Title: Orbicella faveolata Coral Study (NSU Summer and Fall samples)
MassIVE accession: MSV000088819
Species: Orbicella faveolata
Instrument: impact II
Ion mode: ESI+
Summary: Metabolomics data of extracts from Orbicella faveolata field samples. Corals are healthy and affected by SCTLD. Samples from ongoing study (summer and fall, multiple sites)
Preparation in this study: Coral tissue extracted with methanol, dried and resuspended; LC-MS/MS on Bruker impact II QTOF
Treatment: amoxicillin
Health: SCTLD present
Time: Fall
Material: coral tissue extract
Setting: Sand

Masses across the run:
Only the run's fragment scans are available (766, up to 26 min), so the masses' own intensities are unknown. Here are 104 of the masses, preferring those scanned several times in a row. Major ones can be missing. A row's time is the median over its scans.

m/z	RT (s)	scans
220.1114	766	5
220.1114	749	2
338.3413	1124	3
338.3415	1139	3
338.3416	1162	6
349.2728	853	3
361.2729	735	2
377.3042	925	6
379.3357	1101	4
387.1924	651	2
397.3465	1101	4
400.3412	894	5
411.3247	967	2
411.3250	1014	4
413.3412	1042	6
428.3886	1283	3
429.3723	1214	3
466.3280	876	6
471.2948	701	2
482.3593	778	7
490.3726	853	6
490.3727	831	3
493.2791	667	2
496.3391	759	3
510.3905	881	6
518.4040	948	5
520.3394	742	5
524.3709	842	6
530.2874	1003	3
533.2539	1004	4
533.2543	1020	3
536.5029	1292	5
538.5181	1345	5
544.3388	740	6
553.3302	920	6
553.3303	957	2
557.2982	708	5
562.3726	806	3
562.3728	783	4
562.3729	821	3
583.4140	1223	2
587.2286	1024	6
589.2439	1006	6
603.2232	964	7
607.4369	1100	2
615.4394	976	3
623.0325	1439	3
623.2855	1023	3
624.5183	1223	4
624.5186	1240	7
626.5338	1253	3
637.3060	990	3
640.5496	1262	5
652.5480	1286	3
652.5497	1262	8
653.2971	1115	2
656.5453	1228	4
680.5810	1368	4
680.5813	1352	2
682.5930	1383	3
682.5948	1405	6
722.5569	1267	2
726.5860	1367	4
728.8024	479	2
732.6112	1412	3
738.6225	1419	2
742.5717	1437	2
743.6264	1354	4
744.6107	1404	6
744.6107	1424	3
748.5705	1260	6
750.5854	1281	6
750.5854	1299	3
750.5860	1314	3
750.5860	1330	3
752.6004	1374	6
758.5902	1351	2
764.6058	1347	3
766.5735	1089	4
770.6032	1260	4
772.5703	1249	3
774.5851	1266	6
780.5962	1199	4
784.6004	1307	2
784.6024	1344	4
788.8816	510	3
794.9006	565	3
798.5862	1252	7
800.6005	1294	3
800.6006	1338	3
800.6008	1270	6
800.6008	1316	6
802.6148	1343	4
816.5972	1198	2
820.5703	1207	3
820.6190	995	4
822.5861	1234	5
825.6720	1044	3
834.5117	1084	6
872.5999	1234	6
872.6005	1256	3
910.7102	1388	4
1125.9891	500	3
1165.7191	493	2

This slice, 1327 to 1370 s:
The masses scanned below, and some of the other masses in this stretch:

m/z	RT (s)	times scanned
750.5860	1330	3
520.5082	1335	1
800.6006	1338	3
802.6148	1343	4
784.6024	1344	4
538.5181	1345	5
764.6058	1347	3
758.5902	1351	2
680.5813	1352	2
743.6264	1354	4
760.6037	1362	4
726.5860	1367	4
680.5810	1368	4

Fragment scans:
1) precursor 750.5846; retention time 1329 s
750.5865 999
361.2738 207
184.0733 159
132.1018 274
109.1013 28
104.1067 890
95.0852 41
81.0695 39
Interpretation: The ion is C44H80NO8+.
Fragment ions:
  750.5865 precursor
  361.2738 C23H37O3+
  132.1018 C6H14NO2+
  104.1067 C5H14NO+
  95.0852 C7H11+
  81.0695 C6H9+

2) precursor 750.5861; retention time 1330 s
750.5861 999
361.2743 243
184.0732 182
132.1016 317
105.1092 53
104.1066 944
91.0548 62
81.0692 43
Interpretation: The ion is C44H80NO8+.
Fragment ions:
  750.5861 precursor
  361.2743 C23H37O3+
  132.1016 C6H14NO2+
  104.1066 C5H14NO+
  91.0548 C7H7+
  81.0692 C6H9+

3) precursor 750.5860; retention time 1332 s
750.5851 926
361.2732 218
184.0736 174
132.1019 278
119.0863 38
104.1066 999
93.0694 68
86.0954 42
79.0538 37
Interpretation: The ion is C44H80NO8+.
Fragment ions:
  750.5851 precursor
  361.2732 C23H37O3+
  132.1019 C6H14NO2+
  104.1066 C5H14NO+
  93.0694 C7H9+
  86.0954 C5H12N+

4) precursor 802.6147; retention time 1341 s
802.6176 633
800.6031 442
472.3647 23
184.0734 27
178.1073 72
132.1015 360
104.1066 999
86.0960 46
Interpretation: Ion C48H84NO8+, likely [M+H]+ of C48H83NO8; structure open. Class: Glycerolipids.
Fragment ions:
  802.6176 precursor
  178.1073 C7H16NO4+
  132.1015 C6H14NO2+
  104.1066 C5H14NO+
  86.0960 C5H12N+

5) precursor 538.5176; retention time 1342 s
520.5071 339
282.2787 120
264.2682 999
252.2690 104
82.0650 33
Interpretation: ceramide; Cer 18:1;O2/16:0; C34H67NO3; [M+H]+.
Fragment ions:
  520.5071 C34H66NO2+ (H2O lost)
  282.2787 C18H36NO+
  264.2682 C18H34N+
  252.2690 C17H34N+

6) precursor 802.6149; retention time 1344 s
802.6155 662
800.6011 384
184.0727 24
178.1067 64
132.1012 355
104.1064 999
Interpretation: Ion C48H84NO8+, likely [M+H]+ of C48H83NO8; structure open.
Fragment ions:
  802.6155 precursor
  178.1067 C7H16NO4+
  132.1012 C6H14NO2+
  104.1064 C5H14NO+

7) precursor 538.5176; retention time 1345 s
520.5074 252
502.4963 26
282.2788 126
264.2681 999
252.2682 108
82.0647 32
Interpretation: [M+H]+ of Cer 18:1;O2/16:0, C34H67NO3 (rule-based lipid annotation).
Fragment ions:
  520.5074 C34H66NO2+ (H2O lost)
  282.2788 C18H36NO+
  264.2681 C18H34N+
  252.2682 C17H34N+

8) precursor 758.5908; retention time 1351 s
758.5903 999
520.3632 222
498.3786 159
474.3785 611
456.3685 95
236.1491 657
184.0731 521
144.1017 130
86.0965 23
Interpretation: DGTS 36:5, C46H79NO7, [M+H]+; DGTS or DGTA betaine lipid by its class-specific fragments.
Fragment ions:
  758.5903 precursor
  520.3632 C30H50NO6+
  498.3786 C28H52NO6+
  474.3785 C26H52NO6+
  456.3685 C26H50NO5+
  236.1491 C10H22NO5+
  144.1017 C7H14NO2+

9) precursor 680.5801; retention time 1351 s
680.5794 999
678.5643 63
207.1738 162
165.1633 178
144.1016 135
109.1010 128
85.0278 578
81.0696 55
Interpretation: Level 4: C41H78NO6+.
Fragment ions:
  680.5794 precursor
  207.1738 C14H23O+
  165.1633 C12H21+
  109.1010 C8H13+
  85.0278 C4H5O2+
  81.0696 C6H9+

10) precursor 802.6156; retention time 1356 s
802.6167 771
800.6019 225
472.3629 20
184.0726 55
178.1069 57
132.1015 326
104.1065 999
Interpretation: Ion C48H84NO8+, likely [M+H]+ of C48H83NO8; structure open. Class: Glycerolipids.
Fragment ions:
  802.6167 precursor
  178.1069 C7H16NO4+
  132.1015 C6H14NO2+
  104.1065 C5H14NO+

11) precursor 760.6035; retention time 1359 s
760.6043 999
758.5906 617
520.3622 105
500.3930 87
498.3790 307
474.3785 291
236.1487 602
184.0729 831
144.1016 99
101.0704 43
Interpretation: [M+H]+ of DGTS 36:4, C46H81NO7 (rule-based lipid annotation). Only the total of carbons and double bonds is known.
Fragment ions:
  760.6043 precursor
  520.3622 C30H50NO6+
  500.3930 C28H54NO6+
  498.3790 C28H52NO6+
  474.3785 C26H52NO6+
  236.1487 C10H22NO5+
  144.1016 C7H14NO2+

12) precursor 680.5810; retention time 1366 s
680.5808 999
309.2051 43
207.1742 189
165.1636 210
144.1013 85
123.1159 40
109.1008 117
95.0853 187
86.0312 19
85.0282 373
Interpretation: Level 4: C41H78NO6+.
Fragment ions:
  680.5808 precursor
  309.2051 C18H29O4+
  207.1742 C14H23O+
  165.1636 C12H21+
  123.1159 C9H15+
  109.1008 C8H13+
  95.0853 C7H11+
  85.0282 C4H5O2+

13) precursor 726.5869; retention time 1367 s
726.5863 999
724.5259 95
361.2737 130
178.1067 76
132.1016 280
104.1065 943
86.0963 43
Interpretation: Ion C42H80NO8+, likely [M+H]+ of C42H79NO8; structure open. Class: Glycerolipids.
Fragment ions:
  726.5863 precursor
  361.2737 C23H37O3+
  178.1067 C7H16NO4+
  132.1016 C6H14NO2+
  104.1065 C5H14NO+
  86.0963 C5H12N+

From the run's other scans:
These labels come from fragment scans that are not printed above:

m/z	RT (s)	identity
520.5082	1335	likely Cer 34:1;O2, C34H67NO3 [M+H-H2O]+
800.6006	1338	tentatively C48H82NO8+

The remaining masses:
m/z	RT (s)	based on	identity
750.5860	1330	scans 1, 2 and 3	C44H80NO8+
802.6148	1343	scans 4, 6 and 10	probably C48H83NO8 [M+H]+
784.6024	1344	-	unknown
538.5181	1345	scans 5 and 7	Cer 18:1;O2/16:0, C34H67NO3 [M+H]+
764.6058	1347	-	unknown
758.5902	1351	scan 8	DGTS 36:5, C46H79NO7 [M+H]+
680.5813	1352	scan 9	C41H78NO6+
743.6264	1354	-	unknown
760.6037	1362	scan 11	DGTS 36:4, C46H81NO7 [M+H]+
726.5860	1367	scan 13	probably C42H79NO8 [M+H]+
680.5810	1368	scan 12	C41H78NO6+